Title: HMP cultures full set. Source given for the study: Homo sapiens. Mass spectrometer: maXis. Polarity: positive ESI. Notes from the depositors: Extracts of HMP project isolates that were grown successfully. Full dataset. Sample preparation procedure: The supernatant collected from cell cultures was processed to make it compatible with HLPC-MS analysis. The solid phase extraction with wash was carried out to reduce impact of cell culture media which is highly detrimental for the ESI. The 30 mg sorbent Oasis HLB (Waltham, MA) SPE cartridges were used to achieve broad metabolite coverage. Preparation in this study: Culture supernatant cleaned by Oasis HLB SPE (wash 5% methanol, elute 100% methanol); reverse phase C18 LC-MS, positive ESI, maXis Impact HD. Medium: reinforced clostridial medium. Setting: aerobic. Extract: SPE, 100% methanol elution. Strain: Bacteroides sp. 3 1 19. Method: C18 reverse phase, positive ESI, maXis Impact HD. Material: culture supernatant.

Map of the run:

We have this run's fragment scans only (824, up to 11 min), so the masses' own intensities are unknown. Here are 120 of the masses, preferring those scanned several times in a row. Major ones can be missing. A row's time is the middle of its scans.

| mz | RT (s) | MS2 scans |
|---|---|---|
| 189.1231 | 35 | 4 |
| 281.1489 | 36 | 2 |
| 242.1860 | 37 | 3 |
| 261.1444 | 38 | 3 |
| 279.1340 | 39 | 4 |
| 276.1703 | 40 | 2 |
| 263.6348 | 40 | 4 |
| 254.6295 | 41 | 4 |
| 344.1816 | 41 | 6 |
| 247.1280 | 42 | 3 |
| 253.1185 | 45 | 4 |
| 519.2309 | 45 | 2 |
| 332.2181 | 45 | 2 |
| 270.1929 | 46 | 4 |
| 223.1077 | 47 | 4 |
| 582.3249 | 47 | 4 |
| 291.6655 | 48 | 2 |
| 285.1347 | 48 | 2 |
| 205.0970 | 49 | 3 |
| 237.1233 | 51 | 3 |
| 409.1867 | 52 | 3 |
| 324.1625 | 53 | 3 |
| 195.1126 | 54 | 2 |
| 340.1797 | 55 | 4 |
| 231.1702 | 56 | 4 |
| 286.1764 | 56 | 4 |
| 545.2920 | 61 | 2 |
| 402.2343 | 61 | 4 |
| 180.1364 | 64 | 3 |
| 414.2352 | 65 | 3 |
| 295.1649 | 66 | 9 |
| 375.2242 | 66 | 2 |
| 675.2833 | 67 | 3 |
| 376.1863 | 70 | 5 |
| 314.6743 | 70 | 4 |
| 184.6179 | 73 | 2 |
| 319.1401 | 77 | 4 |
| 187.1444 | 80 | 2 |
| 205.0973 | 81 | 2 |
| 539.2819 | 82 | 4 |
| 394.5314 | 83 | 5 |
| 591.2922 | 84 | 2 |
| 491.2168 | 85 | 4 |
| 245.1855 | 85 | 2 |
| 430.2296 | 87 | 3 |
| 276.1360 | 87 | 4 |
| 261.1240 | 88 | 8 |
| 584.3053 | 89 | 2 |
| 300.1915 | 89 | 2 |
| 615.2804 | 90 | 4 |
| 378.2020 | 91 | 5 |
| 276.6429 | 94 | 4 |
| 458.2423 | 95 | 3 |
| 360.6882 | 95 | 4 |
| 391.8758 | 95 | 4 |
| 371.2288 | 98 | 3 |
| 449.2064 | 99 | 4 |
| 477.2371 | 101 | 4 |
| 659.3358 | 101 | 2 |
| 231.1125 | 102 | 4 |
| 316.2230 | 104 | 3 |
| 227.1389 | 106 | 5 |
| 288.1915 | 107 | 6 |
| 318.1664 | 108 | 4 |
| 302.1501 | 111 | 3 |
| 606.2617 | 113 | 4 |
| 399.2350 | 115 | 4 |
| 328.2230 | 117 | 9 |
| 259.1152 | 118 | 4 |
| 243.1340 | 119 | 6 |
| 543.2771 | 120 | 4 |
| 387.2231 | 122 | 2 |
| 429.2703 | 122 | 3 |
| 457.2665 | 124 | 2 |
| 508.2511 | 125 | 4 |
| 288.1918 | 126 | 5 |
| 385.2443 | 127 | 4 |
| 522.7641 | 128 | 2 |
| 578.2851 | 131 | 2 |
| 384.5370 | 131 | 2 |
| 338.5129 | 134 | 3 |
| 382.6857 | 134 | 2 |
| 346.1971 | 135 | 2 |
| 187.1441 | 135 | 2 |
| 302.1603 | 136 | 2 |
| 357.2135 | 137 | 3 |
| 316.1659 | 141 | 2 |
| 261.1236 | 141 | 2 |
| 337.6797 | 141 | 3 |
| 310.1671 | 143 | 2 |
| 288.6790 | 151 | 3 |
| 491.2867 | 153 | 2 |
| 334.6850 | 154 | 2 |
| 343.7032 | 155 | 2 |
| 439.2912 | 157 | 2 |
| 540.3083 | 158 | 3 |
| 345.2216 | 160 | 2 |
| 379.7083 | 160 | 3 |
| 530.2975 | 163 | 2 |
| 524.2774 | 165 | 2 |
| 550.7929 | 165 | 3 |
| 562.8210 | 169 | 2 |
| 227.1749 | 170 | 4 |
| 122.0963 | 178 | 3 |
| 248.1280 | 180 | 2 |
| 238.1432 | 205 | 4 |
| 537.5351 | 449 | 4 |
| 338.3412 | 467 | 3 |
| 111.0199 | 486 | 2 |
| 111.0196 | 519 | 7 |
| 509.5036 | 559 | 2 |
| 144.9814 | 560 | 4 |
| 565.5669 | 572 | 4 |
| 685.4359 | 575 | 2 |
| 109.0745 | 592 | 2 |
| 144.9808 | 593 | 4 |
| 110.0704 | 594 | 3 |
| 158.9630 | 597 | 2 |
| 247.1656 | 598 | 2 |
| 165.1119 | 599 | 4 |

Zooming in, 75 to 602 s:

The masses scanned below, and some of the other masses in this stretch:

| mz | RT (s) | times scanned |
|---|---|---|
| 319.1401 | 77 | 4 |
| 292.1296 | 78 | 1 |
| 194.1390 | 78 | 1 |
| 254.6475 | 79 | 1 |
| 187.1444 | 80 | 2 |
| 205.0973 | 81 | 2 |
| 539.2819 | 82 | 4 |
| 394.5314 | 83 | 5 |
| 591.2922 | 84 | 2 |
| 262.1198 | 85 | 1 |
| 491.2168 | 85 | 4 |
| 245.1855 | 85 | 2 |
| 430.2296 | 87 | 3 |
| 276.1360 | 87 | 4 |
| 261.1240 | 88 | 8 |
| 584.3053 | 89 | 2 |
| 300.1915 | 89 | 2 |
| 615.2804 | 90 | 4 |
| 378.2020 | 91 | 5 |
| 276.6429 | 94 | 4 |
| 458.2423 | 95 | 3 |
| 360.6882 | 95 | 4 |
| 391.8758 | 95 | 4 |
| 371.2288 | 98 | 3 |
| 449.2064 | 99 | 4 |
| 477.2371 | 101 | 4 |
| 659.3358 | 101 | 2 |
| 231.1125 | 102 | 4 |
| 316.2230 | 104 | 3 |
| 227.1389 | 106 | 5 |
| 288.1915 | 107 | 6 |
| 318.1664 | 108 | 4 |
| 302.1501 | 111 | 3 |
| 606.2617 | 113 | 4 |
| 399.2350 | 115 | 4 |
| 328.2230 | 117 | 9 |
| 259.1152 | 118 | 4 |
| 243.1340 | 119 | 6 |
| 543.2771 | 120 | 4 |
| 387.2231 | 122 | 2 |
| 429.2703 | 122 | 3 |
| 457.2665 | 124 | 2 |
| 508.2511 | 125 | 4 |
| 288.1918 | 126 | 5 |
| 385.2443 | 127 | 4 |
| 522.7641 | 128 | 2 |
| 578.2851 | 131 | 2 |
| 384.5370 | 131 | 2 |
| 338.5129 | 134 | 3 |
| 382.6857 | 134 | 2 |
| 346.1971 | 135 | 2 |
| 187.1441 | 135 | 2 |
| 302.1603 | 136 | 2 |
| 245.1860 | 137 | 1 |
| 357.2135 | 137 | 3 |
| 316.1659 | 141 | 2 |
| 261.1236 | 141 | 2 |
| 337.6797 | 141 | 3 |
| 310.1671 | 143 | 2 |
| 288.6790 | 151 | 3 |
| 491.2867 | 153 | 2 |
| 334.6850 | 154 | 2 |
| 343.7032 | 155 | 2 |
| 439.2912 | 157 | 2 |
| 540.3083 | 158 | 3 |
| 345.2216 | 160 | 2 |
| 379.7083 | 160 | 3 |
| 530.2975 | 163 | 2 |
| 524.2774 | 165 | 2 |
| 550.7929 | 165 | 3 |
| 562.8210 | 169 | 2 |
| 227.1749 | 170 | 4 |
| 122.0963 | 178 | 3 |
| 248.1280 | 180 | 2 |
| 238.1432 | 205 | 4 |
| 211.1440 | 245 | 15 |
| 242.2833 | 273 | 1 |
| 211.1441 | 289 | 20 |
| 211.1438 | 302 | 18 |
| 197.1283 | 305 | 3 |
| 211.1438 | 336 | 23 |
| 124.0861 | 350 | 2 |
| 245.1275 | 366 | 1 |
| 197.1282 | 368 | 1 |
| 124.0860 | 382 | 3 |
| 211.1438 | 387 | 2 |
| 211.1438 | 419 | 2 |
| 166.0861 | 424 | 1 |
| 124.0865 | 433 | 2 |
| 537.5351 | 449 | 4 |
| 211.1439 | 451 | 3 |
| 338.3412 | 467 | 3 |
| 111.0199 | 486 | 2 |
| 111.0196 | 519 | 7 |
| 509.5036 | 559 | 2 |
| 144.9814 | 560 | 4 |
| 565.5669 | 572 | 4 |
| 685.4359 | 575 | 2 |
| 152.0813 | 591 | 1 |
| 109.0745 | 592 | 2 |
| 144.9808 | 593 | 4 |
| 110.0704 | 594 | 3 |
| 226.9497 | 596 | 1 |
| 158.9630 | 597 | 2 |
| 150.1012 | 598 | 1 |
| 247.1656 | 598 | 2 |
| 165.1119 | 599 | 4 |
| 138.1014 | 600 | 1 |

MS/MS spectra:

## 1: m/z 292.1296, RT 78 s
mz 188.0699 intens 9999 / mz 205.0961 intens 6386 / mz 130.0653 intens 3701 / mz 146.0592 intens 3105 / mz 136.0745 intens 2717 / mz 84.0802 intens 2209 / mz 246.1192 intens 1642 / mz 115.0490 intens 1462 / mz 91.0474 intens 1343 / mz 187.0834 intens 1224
Ion C14H18N3O4+, likely [M+H]+ of C14H17N3O4; structure open. Confidence 0.84.
Fragment ions: 205.0961: C11H13N2O2+ loss of C3H5NO2; 188.0699: C11H10NO2+; 146.0592: C9H8NO+; 136.0745: C8H10NO+; 130.0653: C9H8N+; 115.0490: C4H7N2O2+; 84.0802: C5H10N+
Structure candidates, most likely first: NC(CO)C(=O)NC(Cc1c[nH]c2ccccc12)C(=O)O as [M+H]+, p=0.38; CC(NNC(Cc1c[nH]c2ccccc12)C(=O)O)C(=O)O as [M+H]+, p=0.13; 2-(ethenoxycarbonylamino)-3-(1H-indol-3-yl)propanoic acid, C=COC(=O)NC(Cc1c[nH]c2ccccc12)C(=O)O as [M+NH4]+, p=0.04; none of these, p=0.45

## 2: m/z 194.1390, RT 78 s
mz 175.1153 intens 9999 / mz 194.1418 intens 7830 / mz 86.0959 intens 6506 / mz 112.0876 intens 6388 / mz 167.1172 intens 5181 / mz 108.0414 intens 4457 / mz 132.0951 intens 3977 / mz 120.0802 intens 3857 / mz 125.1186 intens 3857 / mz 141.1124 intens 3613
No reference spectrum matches. No confident formula. Small ions: 86.0959 C5H12N+. Possible markers: 86.0959 (leucine or isoleucine immonium).

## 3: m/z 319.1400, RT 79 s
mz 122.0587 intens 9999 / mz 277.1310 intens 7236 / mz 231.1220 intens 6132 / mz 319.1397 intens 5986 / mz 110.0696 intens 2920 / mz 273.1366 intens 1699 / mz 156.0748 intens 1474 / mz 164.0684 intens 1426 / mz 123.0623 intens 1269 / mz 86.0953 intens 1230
Ion C15H19N4O4+, likely [M+H]+ of C15H18N4O4; structure open. Confidence 0.89.
Fragment ions: 319.1397: C15H19N4O4+ precursor; 231.1220: C12H15N4O+ loss of C3H4O3; 164.0684: C7H8N4O+•; 86.0953: C5H12N+
Structure candidates for C15H18N4O4 [M+H]+, most likely first: CC(=O)c1cccn1CCC(=O)NC(Cc1cnc[nH]1)C(=O)O (in silico), p=0.17; none of these, p=0.83

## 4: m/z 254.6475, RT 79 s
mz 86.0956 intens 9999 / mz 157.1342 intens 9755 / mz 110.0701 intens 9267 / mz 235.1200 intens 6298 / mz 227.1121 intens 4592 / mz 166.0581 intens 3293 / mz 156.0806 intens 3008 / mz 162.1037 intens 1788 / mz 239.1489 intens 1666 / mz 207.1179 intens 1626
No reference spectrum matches. No confident formula.

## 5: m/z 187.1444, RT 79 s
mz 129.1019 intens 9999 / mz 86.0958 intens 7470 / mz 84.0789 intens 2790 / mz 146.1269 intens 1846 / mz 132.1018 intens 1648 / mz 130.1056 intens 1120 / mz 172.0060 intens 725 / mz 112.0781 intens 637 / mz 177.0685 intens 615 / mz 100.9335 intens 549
Ion C9H19N2O2+, likely [M+H]+ of C9H18N2O2; structure open. A better scan would help confirm this. Confidence 0.71.
Fragment ions: 132.1018: C6H14NO2+ loss of C3H5N; 129.1019: C6H13N2O+ loss of C3H6O; 86.0958: C5H12N+

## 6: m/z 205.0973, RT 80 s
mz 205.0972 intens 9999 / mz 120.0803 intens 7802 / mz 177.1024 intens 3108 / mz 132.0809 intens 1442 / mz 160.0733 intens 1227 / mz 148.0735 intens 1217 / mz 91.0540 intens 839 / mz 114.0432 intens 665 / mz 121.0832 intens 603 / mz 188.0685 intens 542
[M+H]+ of C11H12N2O2; a weak lead is O=C1CNC(=O)C(Cc2ccccc2)N1 or something close to it. Confidence 0.55.
Fragment ions: 205.0972: C11H13N2O2+ precursor; 177.1024: C10H13N2O+ loss of CO; 132.0809: C9H10N+ loss of C2H3NO2; 91.0540: C7H7+

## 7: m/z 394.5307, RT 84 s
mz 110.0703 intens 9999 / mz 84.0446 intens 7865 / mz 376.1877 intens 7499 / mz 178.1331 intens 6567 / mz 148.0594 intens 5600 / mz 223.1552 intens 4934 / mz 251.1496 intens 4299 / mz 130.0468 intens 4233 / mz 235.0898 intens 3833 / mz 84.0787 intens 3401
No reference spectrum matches. No confident formula. Small ions: 84.0446 C4H6NO+. Possible markers: 84.0446 (glutamate or glutamine fragment).

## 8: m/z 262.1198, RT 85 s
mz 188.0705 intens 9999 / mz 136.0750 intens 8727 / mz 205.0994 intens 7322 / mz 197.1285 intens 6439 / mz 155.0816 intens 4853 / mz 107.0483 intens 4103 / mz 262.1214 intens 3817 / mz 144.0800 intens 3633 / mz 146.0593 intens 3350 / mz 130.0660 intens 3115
Best ion formula, uncertain: C13H16N3O3+. A better scan would help confirm this. Confidence 0.71.
Fragment ions: 188.0705: C11H10NO2+ loss of C2H6N2O; 155.0816: C7H11N2O2+; 146.0593: C9H8NO+; 144.0800: C10H10N+; 136.0750: C8H10NO+; 130.0660: C9H8N+; 107.0483: C7H7O+
Structure candidates for C13H15N3O3 [M+H]+, most likely first: Glycyl-tryptophan, NCC(=O)NC(Cc1c[nH]c2ccccc12)C(=O)O, p=0.31; 3-(1H-indol-3-yl)-2-(methylcarbamoylamino)propanoic acid, CNC(=O)NC(Cc1c[nH]c2ccccc12)C(=O)O, p=0.06; none of these, p=0.63

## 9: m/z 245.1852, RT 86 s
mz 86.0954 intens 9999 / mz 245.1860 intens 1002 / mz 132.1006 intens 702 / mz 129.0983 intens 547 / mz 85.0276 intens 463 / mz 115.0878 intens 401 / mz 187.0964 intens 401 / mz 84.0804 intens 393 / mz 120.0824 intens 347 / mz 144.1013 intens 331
[M+H]+ of C12H24N2O3; a weak lead is Leucylleucine, CC(C)CC(N)C(=O)NC(CC(C)C)C(=O)O or something close to it. Confidence 0.53.
Fragment ions: 245.1860: C12H25N2O3+ precursor; 132.1006: C6H14NO2+; 86.0954: C5H12N+; 85.0276: C4H5O2+

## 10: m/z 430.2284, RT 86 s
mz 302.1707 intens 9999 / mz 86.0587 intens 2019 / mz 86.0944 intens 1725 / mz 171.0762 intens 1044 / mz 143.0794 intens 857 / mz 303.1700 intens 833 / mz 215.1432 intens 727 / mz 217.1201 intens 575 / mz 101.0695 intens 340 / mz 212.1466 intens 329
Ion C18H32N5O7+, likely [M+H]+ of C18H31N5O7; structure open. A better scan would help confirm this. Confidence 0.91.
Fragment ions: 303.1700: C17H23N2O3+; 302.1707: C13H24N3O5+; 215.1432: C15H19O+; 171.0762: C7H11N2O3+
Structure candidates for C18H31N5O7 [M+H]+, most likely first: CC(C)CC(NC(=O)CN)C(=O)N1CC(O)CC1C(=O)NCC(=O)NC(C)C(=O)O (in silico), p=0.08; CCC(C)C(NC(=O)CN)C(=O)N1CC(O)CC1C(=O)NCC(=O)NC(C)C(=O)O (in silico), p=0.03; none of these, p=0.89

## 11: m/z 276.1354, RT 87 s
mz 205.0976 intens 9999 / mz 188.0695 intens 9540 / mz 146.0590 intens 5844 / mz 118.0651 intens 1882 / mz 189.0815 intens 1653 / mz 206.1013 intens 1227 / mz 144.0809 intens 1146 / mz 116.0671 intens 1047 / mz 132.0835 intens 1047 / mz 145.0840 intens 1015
[M+H]+ of C14H17N3O3; a weak lead is Alanyl-tryptophan, CC(N)C(=O)NC(Cc1c[nH]c2ccccc12)C(=O)O or something close to it. Confidence 0.55.
Fragment ions: 205.0976: C11H13N2O2+ loss of C3H5NO; 188.0695: C11H10NO2+ loss of C3H8N2O; 146.0590: C9H8NO+; 144.0809: C10H10N+; 118.0651: C8H8N+

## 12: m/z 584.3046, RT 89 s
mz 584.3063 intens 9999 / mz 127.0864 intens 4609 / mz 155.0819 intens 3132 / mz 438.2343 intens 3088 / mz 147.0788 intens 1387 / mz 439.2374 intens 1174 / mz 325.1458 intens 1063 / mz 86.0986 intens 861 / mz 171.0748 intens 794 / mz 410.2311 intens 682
Ion C25H42N7O9+, likely [M+H]+ of C25H41N7O9; structure open. A better scan would help confirm this. Confidence 0.75.
Fragment ions: 584.3063: C25H42N7O9+ precursor; 438.2343: C20H32N5O6+; 325.1458: C9H21N6O7+; 155.0819: C7H11N2O2+; 127.0864: C6H11N2O+

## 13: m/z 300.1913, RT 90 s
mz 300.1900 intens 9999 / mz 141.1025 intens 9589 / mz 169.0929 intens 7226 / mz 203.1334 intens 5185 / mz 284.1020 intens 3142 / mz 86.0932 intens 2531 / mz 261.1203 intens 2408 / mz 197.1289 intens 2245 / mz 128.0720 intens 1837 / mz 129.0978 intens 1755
Best ion formula, uncertain: C14H26N3O4+. Much of the strong signal is not assigned to this ion.

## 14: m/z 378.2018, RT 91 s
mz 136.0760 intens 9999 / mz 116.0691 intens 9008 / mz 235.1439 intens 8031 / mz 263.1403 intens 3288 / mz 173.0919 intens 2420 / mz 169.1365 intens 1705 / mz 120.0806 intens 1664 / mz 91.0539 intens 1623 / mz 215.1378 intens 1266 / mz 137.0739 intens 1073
[M+H]+ of C19H27N3O5; a weak lead is Tyr-Val-Pro, CC(C)C(NC(=O)C(N)Cc1ccc(O)cc1)C(=O)N1CCCC1C(=O)O or something close to it. Confidence 0.66.
Fragment ions: 235.1439: C13H19N2O2+; 215.1378: C10H19N2O3+; 173.0919: C7H13N2O3+; 136.0760: C8H10NO+; 116.0691: C5H10NO2+; 91.0539: C7H7+

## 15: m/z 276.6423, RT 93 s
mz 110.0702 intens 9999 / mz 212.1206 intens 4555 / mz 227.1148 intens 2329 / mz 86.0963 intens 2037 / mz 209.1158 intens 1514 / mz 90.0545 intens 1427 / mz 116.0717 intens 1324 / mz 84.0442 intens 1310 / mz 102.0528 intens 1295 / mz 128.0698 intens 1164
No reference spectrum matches. No confident formula.

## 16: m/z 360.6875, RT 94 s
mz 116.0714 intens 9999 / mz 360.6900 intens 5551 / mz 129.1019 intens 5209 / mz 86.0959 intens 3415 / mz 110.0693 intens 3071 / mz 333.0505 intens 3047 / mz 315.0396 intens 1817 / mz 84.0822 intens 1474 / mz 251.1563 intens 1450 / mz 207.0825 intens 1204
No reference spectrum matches. No confident formula. Small ions: 116.0714 C5H10NO2+, 86.0959 C5H12N+. Possible markers: 86.0959 (leucine or isoleucine immonium).

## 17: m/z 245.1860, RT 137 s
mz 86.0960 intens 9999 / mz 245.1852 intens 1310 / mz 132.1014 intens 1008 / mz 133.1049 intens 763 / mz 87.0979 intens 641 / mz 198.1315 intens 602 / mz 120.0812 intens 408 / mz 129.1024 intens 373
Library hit: Leucylleucine; C12H24N2O3; [M+H]+; CC(C)CC(N)C(=O)NC(CC(C)C)C(=O)O. Ambiguous: H-Leu-Ile-OH (CCC(C)C(NC(=O)C(N)CC(C)C)C(=O)O) fits too.
Fragment ions: 245.1852: C12H25N2O3+ precursor; 132.1014: C6H14NO2+; 86.0960: C5H12N+

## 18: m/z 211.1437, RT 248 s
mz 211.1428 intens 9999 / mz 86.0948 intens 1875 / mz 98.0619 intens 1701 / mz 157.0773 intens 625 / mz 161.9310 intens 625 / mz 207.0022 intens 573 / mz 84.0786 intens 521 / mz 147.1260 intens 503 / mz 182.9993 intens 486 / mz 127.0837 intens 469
Ion C11H19N2O2+, likely [M+H]+ of C11H18N2O2; structure open.

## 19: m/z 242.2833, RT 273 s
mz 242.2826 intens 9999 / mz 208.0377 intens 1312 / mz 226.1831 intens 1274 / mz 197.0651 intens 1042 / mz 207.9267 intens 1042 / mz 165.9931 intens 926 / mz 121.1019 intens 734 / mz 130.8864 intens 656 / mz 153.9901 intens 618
Best ion formula, uncertain: C16H36N+.

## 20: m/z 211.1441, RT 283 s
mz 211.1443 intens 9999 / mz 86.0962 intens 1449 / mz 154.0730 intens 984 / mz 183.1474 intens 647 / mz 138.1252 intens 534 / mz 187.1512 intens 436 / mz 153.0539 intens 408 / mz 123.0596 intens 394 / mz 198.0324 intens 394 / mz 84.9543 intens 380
[M+H]+ of C11H18N2O2; a weak lead is Cyclo(proline-leucine), CC(C)CC1NC(=O)C2CCCN2C1=O or something close to it.

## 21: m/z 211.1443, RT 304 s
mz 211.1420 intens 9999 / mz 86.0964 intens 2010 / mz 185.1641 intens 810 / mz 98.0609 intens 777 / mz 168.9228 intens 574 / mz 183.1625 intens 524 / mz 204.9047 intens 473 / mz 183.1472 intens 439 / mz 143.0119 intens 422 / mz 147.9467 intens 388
[M+H]+ of C11H18N2O2; a weak lead is Cyclo(proline-leucine), CC(C)CC1NC(=O)C2CCCN2C1=O or something close to it.

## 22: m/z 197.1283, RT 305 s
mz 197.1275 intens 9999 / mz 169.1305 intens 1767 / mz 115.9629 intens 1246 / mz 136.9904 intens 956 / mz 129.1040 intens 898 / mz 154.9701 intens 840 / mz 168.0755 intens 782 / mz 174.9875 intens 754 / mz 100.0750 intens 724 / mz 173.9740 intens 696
The ion is C10H17N2O2+. A better scan would help confirm this.

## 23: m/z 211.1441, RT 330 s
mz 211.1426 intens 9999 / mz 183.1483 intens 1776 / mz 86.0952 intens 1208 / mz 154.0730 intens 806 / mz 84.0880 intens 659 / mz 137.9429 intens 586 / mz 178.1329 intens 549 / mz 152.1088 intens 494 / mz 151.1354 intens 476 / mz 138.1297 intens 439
[M+H]+ of C11H18N2O2; a weak lead is Cyclo(proline-leucine), CC(C)CC1NC(=O)C2CCCN2C1=O or something close to it.

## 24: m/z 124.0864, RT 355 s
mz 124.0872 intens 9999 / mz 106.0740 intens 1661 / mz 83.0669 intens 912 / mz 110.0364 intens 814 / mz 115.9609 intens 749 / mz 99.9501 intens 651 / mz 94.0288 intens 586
Best ion formula, uncertain: C6H10N3+.

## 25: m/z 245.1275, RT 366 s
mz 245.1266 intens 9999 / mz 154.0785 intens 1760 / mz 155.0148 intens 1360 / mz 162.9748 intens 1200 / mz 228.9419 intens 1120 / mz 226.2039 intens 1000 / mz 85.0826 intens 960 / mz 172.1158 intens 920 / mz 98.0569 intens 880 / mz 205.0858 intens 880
[M+H]+ of C14H16N2O2; a weak lead is cyclo(L-Phe-D-Pro), O=C1NC(Cc2ccccc2)C(=O)N2CCCC12 or something close to it.

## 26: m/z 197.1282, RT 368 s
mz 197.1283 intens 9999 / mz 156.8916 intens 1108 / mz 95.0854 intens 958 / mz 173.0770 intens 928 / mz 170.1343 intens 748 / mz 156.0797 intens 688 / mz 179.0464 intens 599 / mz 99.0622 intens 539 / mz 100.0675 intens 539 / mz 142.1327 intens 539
Best ion formula, uncertain: C10H17N2O2+. A better scan would help confirm this.

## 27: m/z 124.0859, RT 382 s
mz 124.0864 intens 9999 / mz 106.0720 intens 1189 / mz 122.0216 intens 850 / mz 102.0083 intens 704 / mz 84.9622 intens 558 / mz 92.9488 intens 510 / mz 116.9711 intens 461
The ion is C6H10N3+. A better scan would help confirm this.

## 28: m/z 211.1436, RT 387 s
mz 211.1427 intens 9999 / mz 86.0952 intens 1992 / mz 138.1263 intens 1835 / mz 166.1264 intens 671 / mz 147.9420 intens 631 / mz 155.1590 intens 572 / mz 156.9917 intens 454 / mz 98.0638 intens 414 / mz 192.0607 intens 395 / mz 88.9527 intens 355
Ion C11H19N2O2+, likely [M+H]+ of C11H18N2O2; structure open. Confidence 0.75.
Fragment ions: 211.1427: C11H19N2O2+ precursor; 138.1263: C9H16N+ loss of C2H3NO2; 86.0952: C5H12N+
Structure candidates for C11H18N2O2 [M+H]+, most likely first: Cyclo(proline-leucine), CC(C)CC1NC(=O)C2CCCN2C1=O, p=0.11; CC(C)CC1C(=O)NC2CCCC(=O)N21, p=0.06; none of these, p=0.83

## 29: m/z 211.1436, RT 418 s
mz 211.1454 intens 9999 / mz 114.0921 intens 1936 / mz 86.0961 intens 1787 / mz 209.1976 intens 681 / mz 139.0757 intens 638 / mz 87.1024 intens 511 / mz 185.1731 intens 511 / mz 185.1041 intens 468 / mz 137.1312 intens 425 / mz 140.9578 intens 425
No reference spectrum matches. No confident formula. Small ions: 114.0921 C6H12NO+, 86.0961 C5H12N+. Possible markers: 86.0961 (leucine or isoleucine immonium).

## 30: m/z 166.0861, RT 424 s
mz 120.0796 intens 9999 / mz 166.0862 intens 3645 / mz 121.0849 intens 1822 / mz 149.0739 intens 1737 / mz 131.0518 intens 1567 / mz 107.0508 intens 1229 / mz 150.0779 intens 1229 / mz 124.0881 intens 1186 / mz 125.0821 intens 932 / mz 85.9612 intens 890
Likely Phenylalanine, NC(Cc1ccccc1)C(=O)O (C9H11NO2, [M+H]+). A better scan would help confirm this. Confidence 0.76.
Structure candidates for C9H11NO2 [M+H]+, most likely first: Phenylalanine, NC(Cc1ccccc1)C(=O)O, p=0.76; none of these, p=0.24

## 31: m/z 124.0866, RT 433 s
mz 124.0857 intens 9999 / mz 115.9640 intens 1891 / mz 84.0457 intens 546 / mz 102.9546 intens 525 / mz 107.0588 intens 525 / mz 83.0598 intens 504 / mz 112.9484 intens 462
The ion is C6H10N3+. A better scan would help confirm this.

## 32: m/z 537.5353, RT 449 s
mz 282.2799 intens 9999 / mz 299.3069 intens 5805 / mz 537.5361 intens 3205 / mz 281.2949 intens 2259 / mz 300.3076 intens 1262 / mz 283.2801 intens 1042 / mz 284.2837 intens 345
[M+H]+ of C34H68N2O2; a weak lead is N-[2-(hexadecanoylamino)ethyl]hexadecanamide, CCCCCCCCCCCCCCCC(=O)NCCNC(=O)CCCCCCCCCCCCCCC or something close to it. A better scan would help confirm this. Confidence 0.63.
Fragment ions: 537.5361: C34H69N2O2+ precursor; 299.3069: C18H39N2O+; 282.2799: C18H36NO+; 281.2949: C18H37N2+

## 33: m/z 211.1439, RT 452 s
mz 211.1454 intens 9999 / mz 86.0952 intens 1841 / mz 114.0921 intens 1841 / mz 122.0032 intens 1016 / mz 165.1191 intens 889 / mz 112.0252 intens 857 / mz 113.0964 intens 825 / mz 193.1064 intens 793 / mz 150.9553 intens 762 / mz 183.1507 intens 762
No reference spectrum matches. No confident formula. Small ions: 114.0921 C6H12NO+, 113.0964 C7H13O+, 86.0952 C5H12N+. Possible markers: 86.0952 (leucine or isoleucine immonium).

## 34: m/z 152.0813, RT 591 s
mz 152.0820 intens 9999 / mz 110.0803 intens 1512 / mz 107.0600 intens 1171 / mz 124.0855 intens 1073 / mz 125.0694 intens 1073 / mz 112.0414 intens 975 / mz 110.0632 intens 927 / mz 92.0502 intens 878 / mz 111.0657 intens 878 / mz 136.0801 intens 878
Ion C7H10N3O+, likely [M+H]+ of C7H9N3O; structure open.

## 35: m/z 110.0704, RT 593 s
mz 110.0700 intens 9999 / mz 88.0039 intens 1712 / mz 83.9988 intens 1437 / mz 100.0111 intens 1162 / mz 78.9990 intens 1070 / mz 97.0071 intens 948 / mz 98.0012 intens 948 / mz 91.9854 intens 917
Best ion formula, uncertain: C5H8N3+. A better scan would help confirm this.

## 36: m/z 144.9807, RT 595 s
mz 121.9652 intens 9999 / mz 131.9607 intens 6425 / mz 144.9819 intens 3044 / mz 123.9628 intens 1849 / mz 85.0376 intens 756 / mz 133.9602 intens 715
Likely inorganic or metal-containing ion. Confidence 0.80.

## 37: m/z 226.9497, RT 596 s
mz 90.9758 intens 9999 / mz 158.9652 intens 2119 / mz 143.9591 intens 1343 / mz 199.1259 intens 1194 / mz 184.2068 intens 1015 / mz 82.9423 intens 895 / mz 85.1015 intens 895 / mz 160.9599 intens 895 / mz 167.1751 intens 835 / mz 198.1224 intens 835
Likely salt cluster ion. Confidence 0.97.

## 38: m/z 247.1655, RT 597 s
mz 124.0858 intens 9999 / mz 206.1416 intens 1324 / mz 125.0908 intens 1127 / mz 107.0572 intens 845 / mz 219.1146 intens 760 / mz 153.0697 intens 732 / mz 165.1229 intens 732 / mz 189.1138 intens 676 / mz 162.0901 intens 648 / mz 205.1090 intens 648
Best ion formula, uncertain: C11H23N2O4+. Much of the strong signal is not assigned to this ion.

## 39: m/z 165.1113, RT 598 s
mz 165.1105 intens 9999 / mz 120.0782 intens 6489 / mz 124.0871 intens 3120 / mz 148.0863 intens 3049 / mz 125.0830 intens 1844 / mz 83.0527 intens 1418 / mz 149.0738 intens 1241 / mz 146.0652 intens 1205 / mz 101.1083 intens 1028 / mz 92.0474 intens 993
Best ion formula, uncertain: C6H14N4Na+. The call may need more than this one scan.

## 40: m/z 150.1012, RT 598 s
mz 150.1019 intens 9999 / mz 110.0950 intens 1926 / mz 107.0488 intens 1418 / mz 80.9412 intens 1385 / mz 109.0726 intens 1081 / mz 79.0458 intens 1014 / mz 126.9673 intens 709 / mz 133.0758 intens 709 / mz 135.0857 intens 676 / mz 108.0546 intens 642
Best ion formula, uncertain: C8H12N3+. A better scan would help confirm this.

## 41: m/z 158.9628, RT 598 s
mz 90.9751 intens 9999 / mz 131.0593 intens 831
Likely salt cluster ion. A better scan would help confirm this. Confidence 0.82.

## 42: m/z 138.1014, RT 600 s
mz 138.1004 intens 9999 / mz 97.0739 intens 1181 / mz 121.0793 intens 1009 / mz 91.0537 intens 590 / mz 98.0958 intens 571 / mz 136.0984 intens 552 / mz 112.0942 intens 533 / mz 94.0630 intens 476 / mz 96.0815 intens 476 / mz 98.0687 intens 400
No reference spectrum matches. No confident formula. Small ions: 96.0815 C6H10N+, 91.0537 C7H7+. Possible markers: 91.0537 (benzyl or tropylium).

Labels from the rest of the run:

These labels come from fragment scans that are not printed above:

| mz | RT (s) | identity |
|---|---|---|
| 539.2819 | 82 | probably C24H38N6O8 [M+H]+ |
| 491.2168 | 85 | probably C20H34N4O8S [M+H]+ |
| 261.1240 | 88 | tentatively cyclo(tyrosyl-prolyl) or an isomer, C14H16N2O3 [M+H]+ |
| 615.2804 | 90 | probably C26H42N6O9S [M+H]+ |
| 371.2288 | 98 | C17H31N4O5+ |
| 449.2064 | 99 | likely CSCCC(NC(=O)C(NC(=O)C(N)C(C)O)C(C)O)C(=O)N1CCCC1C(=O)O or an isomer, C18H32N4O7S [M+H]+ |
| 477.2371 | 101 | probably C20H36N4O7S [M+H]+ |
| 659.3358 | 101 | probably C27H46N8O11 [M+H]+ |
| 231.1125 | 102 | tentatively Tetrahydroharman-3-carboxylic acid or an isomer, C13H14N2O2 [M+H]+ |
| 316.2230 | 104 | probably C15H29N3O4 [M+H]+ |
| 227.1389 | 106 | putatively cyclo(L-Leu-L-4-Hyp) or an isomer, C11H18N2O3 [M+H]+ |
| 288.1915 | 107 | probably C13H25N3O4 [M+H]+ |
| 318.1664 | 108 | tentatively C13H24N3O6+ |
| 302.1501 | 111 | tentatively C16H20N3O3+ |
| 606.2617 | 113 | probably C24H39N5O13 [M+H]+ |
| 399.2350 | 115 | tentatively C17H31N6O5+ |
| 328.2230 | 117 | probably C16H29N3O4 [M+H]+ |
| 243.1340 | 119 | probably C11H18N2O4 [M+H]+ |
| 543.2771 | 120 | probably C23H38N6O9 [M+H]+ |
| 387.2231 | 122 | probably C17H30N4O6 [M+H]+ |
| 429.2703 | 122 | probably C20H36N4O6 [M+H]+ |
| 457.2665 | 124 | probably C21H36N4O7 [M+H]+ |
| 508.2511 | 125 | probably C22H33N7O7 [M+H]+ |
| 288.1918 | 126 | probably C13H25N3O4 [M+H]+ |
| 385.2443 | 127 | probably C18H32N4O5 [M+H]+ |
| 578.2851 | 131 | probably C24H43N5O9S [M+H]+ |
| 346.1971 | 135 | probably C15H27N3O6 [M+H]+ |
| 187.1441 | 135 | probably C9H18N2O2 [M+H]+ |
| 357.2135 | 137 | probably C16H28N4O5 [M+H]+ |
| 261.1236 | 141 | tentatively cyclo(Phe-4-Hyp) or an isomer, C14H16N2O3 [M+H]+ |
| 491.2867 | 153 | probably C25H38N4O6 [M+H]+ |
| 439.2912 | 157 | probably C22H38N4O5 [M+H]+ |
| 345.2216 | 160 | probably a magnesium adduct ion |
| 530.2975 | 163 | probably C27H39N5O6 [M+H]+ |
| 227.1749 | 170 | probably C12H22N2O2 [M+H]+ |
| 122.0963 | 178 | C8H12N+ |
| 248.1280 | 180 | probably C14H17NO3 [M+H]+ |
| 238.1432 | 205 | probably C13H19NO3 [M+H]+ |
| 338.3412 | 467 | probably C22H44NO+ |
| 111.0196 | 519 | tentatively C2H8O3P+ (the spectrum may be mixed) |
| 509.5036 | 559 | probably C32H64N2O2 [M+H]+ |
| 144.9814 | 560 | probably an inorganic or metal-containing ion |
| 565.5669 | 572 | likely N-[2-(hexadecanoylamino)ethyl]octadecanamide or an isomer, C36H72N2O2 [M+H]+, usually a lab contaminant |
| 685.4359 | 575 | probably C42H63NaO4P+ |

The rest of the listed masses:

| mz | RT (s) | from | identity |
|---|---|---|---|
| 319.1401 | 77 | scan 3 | probably C15H18N4O4 [M+H]+ |
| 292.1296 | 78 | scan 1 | probably C14H17N3O4 [M+H]+ |
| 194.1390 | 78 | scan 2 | unknown |
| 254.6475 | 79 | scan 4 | unknown |
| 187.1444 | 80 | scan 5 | probably C9H18N2O2 [M+H]+ |
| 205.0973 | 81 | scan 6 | tentatively O=C1CNC(=O)C(Cc2ccccc2)N1 or an isomer, C11H12N2O2 [M+H]+ |
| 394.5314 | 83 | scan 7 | unknown |
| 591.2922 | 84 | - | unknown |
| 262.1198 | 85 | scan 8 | tentatively C13H16N3O3+ |
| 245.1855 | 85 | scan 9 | tentatively Leucylleucine or an isomer, C12H24N2O3 [M+H]+ |
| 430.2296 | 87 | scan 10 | probably C18H31N5O7 [M+H]+ |
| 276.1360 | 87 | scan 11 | tentatively Alanyl-tryptophan or an isomer, C14H17N3O3 [M+H]+ |
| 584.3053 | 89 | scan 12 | probably C25H41N7O9 [M+H]+ |
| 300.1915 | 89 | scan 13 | tentatively C14H26N3O4+ (the spectrum may be mixed) |
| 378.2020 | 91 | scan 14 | tentatively Tyr-Val-Pro or an isomer, C19H27N3O5 [M+H]+ |
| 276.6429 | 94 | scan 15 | unknown |
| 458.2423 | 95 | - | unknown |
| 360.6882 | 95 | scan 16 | unknown |
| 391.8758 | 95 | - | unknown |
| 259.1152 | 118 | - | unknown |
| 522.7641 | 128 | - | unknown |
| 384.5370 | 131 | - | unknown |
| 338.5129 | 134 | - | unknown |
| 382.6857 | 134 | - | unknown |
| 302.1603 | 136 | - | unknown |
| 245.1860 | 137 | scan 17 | putatively Leucylleucine or an isomer, C12H24N2O3 [M+H]+ |
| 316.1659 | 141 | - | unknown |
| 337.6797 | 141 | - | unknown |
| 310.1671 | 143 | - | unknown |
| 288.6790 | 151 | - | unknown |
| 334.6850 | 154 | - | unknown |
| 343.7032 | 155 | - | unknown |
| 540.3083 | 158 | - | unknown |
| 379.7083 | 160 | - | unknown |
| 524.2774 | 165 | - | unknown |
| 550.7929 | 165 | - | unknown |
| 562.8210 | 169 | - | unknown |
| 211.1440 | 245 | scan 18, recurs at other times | probably C11H18N2O2 [M+H]+ (perhaps background, or a peak's tail) |
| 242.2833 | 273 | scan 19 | tentatively C16H36N+ |
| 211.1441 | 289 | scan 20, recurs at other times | tentatively Cyclo(proline-leucine) or an isomer, C11H18N2O2 [M+H]+ (perhaps background, or a peak's tail) |
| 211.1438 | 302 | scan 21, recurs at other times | tentatively Cyclo(proline-leucine) or an isomer, C11H18N2O2 [M+H]+ (perhaps background, or a peak's tail) |
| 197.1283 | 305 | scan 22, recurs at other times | probably C10H17N2O2+ (perhaps background, or a peak's tail) |
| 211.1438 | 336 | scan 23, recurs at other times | tentatively Cyclo(proline-leucine) or an isomer, C11H18N2O2 [M+H]+ (perhaps background, or a peak's tail) |
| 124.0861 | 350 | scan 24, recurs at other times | tentatively C6H10N3+ (perhaps background, or a peak's tail) |
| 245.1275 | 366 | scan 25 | tentatively cyclo(L-Phe-D-Pro) or an isomer, C14H16N2O2 [M+H]+ |
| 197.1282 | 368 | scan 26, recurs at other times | tentatively C10H17N2O2+ (perhaps background, or a peak's tail) |
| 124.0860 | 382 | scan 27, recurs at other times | probably C6H10N3+ (perhaps background, or a peak's tail) |
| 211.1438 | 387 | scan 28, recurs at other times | probably C11H18N2O2 [M+H]+ (perhaps background, or a peak's tail) |
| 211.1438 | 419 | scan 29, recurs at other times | unknown (perhaps background, or a peak's tail) |
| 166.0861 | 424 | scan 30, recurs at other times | likely Phenylalanine, C9H11NO2 [M+H]+ (perhaps background, or a peak's tail) |
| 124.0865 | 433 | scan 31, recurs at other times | probably C6H10N3+ (perhaps background, or a peak's tail) |
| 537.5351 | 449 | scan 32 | tentatively N-[2-(hexadecanoylamino)ethyl]hexadecanamide or an isomer, C34H68N2O2 [M+H]+, usually a lab contaminant |
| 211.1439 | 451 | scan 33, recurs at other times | unknown (perhaps background, or a peak's tail) |
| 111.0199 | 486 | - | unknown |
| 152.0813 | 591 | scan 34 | probably C7H9N3O [M+H]+ |
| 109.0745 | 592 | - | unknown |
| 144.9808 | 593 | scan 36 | probably an inorganic or metal-containing ion |
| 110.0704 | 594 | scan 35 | tentatively C5H8N3+ |
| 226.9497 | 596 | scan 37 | probably a salt cluster ion |
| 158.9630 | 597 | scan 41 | probably a salt cluster ion |
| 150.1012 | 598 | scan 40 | tentatively C8H12N3+ |
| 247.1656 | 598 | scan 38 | tentatively C11H23N2O4+ (the spectrum may be mixed) |
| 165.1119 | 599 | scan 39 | tentatively C6H14N4Na+ |
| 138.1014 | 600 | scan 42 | unknown |